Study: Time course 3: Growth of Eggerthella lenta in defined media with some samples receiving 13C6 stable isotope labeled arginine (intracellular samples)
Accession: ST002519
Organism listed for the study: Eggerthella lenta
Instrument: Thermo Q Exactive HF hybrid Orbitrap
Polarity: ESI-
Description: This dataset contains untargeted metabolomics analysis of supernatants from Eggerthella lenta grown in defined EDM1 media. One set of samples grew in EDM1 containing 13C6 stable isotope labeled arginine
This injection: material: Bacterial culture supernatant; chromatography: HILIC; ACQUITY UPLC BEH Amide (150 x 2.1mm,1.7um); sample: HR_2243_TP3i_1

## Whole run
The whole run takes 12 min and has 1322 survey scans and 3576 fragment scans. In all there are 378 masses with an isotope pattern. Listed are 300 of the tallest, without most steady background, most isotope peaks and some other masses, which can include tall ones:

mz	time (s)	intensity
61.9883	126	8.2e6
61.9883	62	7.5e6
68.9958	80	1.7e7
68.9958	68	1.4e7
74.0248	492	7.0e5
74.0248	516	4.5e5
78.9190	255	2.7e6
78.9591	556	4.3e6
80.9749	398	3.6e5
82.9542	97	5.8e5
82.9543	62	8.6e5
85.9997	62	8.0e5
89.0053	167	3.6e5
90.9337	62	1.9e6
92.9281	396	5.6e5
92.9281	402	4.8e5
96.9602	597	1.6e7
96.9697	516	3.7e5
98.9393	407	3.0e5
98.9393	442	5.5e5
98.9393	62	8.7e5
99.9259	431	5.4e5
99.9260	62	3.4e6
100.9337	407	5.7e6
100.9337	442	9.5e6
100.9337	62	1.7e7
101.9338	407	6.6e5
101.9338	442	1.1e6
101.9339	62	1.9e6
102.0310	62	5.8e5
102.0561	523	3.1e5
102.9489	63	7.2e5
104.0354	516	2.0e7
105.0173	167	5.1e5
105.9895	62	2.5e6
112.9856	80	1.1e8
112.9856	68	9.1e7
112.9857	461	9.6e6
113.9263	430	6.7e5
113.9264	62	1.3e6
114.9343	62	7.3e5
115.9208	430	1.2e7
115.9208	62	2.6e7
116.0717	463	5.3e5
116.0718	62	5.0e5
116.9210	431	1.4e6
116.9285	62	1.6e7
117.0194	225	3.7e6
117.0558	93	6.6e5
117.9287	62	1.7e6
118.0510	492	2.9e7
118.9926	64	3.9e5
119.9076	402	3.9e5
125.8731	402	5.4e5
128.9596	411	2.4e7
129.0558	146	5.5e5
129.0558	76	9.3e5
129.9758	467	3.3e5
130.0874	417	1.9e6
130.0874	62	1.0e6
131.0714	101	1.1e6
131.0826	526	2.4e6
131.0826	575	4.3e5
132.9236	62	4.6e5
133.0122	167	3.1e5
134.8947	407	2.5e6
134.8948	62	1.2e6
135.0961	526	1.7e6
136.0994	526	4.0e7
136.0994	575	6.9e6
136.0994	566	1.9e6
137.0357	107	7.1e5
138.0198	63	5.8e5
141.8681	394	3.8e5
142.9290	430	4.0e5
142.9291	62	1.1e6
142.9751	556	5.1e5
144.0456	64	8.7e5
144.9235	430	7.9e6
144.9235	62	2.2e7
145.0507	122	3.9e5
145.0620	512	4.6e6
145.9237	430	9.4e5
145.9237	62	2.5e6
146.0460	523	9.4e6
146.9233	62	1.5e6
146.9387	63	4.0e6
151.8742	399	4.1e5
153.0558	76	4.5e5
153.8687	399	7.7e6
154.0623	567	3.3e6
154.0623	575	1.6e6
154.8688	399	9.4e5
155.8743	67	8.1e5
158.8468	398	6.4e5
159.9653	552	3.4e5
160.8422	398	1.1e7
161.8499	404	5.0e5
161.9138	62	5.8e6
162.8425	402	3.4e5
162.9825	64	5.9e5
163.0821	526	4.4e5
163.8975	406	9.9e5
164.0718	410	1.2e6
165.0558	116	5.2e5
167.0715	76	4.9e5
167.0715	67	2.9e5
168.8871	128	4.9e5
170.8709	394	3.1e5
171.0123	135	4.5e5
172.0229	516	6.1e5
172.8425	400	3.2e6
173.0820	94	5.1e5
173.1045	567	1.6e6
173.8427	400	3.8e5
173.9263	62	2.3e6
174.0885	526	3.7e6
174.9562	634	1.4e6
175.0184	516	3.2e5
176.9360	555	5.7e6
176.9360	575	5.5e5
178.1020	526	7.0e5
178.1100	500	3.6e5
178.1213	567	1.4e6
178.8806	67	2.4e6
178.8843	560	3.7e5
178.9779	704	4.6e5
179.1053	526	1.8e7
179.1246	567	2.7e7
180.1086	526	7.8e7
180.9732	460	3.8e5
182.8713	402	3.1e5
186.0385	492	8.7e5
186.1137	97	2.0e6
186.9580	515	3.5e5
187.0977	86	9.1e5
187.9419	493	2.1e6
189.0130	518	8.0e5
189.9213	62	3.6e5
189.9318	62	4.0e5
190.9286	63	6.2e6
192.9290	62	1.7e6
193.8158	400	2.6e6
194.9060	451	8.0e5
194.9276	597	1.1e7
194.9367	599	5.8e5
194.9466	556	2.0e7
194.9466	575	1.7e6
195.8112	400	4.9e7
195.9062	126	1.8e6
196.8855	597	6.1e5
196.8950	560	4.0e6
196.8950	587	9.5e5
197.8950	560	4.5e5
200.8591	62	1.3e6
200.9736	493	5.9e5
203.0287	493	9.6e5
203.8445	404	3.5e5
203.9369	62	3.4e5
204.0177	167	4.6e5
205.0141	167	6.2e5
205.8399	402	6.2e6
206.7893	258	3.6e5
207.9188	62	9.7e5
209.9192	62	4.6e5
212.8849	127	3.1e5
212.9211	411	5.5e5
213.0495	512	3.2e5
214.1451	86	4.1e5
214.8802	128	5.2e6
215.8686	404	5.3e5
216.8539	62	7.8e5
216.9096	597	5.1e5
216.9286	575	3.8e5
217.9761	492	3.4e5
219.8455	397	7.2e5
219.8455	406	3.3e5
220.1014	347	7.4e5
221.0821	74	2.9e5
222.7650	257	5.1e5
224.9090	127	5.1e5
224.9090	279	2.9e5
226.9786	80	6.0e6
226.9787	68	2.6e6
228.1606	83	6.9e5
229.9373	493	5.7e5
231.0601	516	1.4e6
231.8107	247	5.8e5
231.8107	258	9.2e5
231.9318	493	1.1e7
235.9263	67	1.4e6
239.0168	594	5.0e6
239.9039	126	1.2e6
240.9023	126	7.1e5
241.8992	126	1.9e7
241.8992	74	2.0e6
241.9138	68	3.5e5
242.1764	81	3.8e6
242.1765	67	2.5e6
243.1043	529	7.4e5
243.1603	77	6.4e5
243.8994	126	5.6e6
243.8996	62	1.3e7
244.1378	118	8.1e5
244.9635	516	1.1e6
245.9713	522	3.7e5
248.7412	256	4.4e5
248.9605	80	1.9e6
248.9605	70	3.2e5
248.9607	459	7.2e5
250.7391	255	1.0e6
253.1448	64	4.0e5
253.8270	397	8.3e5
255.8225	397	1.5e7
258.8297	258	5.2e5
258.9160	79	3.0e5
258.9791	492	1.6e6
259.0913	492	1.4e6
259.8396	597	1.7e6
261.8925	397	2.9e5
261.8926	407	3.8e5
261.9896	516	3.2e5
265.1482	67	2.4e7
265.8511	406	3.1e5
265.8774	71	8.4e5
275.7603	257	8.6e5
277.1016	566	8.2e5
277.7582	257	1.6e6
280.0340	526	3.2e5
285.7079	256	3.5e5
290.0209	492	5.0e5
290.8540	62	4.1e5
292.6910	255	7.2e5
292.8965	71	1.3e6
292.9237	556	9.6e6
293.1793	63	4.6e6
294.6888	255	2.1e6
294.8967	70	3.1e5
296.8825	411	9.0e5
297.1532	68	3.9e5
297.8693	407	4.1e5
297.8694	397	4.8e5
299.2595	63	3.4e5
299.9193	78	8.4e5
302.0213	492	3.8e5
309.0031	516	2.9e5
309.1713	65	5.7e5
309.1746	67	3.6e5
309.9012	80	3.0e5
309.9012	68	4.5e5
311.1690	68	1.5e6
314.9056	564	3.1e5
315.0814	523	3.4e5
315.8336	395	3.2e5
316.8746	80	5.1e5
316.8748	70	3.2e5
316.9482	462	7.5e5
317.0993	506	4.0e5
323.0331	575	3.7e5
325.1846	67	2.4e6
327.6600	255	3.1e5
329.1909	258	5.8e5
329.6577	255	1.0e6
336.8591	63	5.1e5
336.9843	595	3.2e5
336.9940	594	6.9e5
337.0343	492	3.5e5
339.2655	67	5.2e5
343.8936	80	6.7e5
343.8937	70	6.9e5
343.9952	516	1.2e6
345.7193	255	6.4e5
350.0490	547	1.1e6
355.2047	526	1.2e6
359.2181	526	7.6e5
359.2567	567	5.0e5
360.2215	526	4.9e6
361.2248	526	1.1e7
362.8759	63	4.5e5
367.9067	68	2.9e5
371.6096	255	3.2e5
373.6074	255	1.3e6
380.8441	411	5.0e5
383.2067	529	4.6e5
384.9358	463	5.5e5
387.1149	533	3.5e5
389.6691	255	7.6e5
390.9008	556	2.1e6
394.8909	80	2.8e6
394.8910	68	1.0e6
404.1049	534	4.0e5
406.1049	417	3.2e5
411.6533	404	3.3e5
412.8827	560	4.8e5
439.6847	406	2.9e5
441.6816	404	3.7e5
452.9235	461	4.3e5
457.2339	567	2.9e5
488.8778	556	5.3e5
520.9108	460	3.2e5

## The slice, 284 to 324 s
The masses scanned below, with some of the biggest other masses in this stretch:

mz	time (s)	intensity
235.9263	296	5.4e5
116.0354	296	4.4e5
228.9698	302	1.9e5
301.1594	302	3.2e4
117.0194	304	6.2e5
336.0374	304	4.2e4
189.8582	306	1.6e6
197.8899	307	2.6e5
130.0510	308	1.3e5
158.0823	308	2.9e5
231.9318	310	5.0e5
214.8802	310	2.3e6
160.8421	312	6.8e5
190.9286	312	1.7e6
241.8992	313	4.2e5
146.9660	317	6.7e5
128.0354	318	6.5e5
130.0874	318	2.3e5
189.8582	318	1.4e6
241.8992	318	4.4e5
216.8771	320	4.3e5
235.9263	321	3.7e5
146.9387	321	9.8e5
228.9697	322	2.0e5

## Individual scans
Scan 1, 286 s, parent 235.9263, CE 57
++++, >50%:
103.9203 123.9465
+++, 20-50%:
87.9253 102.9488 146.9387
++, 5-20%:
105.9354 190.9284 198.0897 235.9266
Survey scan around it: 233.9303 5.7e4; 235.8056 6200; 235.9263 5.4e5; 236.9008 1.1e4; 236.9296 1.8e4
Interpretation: Likely inorganic or metal-containing ion.

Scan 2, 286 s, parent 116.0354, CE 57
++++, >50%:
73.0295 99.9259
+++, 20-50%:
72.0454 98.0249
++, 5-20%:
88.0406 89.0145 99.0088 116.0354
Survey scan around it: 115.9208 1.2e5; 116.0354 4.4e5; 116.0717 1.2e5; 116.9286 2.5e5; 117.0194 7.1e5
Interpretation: Composition C4H6NO3-; not identified further.
Peaks: 116.0354 C4H6NO3- (precursor) | 99.0088 C4H3O3- | 98.0249 C4H4NO2- | 88.0406 C3H6NO2- | 73.0295 C3H5O2- | 72.0454 C3H6NO-

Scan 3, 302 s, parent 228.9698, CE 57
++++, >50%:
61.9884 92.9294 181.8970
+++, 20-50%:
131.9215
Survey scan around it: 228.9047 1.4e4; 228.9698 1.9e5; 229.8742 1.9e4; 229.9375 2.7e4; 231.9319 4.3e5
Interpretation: Likely inorganic or metal-containing ion.

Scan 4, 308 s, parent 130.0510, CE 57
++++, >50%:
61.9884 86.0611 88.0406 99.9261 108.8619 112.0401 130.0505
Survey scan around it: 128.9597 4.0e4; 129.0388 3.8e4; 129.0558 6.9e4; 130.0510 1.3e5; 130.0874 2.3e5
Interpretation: Composition C5H8NO3-; not identified further.
Peaks: 130.0505 C5H8NO3- (precursor) | 112.0401 C5H6NO2- | 88.0406 C3H6NO2- | 86.0611 C4H8NO-

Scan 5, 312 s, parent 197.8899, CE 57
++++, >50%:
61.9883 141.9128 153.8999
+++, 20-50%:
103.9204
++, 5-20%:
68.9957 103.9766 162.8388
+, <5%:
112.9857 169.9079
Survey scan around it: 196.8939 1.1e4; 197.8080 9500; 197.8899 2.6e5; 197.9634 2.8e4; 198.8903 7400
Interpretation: Likely inorganic or metal-containing ion.

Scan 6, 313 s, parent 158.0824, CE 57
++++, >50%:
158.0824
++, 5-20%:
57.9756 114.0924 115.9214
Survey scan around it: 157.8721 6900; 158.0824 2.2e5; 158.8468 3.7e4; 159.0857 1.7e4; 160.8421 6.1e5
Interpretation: C7H12NO3-; most likely C7H13NO3 as [M-H]-. No structure assigned.
Peaks: 158.0824 C7H12NO3- (precursor) | 114.0924 C6H12NO-

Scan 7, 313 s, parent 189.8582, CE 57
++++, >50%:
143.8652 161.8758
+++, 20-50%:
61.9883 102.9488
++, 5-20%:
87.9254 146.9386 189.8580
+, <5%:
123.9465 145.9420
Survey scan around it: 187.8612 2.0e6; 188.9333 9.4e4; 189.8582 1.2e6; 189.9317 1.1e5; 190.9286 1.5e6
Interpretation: Likely inorganic or metal-containing ion.

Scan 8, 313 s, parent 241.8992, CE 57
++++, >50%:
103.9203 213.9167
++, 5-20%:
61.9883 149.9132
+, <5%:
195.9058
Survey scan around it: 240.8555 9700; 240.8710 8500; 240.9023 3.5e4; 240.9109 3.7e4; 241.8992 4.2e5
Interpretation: Likely inorganic or metal-containing ion.

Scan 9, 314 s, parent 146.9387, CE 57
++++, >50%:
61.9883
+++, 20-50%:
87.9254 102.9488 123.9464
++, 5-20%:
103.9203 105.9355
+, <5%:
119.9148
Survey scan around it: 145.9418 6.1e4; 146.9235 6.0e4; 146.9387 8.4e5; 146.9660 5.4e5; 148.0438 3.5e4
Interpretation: Likely inorganic or metal-containing ion.

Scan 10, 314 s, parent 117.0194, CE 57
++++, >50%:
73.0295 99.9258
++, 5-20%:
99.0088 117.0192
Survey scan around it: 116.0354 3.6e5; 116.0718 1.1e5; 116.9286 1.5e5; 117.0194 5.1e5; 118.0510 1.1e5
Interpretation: Likely Succinic acid, O=C(O)CCC(=O)O (C4H6O4, [M-H]-).
Possible structures for C4H6O4 [M-H]- (probability): Succinic acid, O=C(O)CCC(=O)O: 75% | none of these: 25%
Peaks: 117.0192 C4H5O4- (precursor) | 99.0088 C4H3O3- | 73.0295 C3H5O2-

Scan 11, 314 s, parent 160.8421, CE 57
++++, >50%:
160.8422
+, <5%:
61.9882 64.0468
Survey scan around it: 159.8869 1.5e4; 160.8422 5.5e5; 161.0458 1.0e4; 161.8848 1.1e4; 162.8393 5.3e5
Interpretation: Likely inorganic or metal-containing ion. A better scan would help confirm this.

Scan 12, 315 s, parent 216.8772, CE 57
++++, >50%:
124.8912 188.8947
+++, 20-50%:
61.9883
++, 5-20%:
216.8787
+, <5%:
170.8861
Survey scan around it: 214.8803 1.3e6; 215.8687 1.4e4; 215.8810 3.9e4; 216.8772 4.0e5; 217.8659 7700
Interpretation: Likely inorganic or metal-containing ion.

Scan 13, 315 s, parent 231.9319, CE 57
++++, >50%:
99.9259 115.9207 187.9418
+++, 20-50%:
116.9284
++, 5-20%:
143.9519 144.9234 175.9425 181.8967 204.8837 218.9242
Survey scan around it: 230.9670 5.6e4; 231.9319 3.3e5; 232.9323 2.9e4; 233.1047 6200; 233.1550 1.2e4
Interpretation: Likely inorganic or metal-containing ion.

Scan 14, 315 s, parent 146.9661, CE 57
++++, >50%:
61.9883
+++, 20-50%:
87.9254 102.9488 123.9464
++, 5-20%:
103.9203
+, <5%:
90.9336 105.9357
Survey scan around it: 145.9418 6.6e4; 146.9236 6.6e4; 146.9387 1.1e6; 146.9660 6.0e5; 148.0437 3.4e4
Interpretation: Likely inorganic or metal-containing ion. The spectrum may be mixed.

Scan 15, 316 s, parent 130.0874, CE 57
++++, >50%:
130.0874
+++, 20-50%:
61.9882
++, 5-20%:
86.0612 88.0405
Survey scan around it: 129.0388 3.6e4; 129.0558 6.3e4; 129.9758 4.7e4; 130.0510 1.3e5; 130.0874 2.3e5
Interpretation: Composition C6H12NO2-; not identified further. Class: Carboxylic acids and derivatives.
Peaks: 130.0874 C6H12NO2- (precursor) | 88.0405 C3H6NO2- | 86.0612 C4H8NO-

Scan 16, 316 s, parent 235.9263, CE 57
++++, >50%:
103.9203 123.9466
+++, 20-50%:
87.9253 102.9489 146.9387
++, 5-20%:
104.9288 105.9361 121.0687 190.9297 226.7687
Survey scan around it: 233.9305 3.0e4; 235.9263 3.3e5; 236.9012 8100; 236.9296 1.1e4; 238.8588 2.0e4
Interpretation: Likely inorganic or metal-containing ion.

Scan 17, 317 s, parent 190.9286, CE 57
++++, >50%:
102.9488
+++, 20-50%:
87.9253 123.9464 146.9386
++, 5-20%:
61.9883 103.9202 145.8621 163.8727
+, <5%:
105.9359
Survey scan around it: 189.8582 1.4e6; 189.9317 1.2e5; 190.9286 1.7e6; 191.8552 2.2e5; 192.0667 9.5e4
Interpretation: Likely inorganic or metal-containing ion.

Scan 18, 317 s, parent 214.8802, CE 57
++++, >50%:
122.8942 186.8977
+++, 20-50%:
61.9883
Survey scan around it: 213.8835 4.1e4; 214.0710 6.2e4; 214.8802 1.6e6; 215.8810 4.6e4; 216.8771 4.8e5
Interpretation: Likely inorganic or metal-containing ion.

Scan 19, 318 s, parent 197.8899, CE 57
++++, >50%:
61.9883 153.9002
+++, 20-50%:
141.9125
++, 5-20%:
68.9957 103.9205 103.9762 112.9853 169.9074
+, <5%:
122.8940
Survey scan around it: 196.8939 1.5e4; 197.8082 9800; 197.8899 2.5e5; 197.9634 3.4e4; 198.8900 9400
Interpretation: Likely inorganic or metal-containing ion.

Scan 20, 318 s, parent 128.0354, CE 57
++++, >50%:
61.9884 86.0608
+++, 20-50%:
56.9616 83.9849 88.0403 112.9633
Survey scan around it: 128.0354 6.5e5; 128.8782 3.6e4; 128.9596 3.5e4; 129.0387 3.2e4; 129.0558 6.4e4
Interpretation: Ion formula probably C5H6NO3-.
Peaks: 83.9849 C3O3-•

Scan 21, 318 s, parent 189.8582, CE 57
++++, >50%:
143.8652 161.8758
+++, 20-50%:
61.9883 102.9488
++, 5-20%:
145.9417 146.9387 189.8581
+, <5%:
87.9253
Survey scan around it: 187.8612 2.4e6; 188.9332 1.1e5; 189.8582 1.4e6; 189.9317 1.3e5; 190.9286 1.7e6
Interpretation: Likely inorganic or metal-containing ion.

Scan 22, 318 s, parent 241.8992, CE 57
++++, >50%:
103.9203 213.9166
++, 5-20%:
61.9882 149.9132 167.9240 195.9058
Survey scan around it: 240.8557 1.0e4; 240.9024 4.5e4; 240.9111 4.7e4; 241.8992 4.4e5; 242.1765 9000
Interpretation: Likely inorganic or metal-containing ion.

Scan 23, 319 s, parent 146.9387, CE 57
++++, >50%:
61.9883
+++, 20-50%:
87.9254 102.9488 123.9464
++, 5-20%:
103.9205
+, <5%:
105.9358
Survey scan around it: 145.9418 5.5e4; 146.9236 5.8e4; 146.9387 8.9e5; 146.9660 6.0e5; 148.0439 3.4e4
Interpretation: Likely inorganic or metal-containing ion.

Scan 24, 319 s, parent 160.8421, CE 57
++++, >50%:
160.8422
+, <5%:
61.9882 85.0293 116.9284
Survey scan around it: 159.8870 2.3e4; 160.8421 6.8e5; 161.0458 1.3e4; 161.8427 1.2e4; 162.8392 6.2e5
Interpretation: Likely inorganic or metal-containing ion. A better scan would help confirm this.

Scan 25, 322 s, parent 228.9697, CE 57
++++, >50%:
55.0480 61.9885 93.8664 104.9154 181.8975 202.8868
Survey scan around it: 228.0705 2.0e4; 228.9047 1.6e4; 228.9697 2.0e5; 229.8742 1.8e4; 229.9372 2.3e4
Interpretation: Likely inorganic or metal-containing ion.

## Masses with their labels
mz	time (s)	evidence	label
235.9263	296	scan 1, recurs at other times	probably an inorganic or metal-containing ion (perhaps background, or a peak's tail)
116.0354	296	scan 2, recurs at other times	C4H6NO3- (perhaps background, or a peak's tail)
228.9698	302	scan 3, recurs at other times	probably an inorganic or metal-containing ion (perhaps background, or a peak's tail)
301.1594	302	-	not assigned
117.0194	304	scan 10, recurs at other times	likely Succinic acid, C4H6O4 [M-H]- (perhaps background, or a peak's tail)
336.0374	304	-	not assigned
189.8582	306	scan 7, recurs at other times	probably an inorganic or metal-containing ion (perhaps background, or a peak's tail)
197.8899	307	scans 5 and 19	probably an inorganic or metal-containing ion
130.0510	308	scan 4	C5H8NO3-
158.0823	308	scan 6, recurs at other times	probably C7H13NO3 [M-H]- (perhaps background, or a peak's tail)
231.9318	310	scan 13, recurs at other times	probably an inorganic or metal-containing ion (perhaps background, or a peak's tail)
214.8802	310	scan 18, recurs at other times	probably an inorganic or metal-containing ion (perhaps background, or a peak's tail)
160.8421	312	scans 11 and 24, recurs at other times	probably an inorganic or metal-containing ion (perhaps background, or a peak's tail)
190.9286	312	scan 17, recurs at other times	probably an inorganic or metal-containing ion (perhaps background, or a peak's tail)
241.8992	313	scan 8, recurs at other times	probably an inorganic or metal-containing ion (perhaps background, or a peak's tail)
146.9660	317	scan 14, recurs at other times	probably an inorganic or metal-containing ion (perhaps background, or a peak's tail)
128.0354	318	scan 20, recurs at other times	tentatively C5H6NO3- (perhaps background, or a peak's tail)
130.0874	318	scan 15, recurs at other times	C6H12NO2- (perhaps background, or a peak's tail)
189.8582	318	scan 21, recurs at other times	probably an inorganic or metal-containing ion (perhaps background, or a peak's tail)
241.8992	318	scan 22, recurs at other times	probably an inorganic or metal-containing ion (perhaps background, or a peak's tail)
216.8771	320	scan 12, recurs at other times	probably an inorganic or metal-containing ion (perhaps background, or a peak's tail)
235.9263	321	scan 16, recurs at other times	probably an inorganic or metal-containing ion (perhaps background, or a peak's tail)
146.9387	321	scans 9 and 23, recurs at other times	probably an inorganic or metal-containing ion (perhaps background, or a peak's tail)
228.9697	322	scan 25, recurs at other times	probably an inorganic or metal-containing ion (perhaps background, or a peak's tail)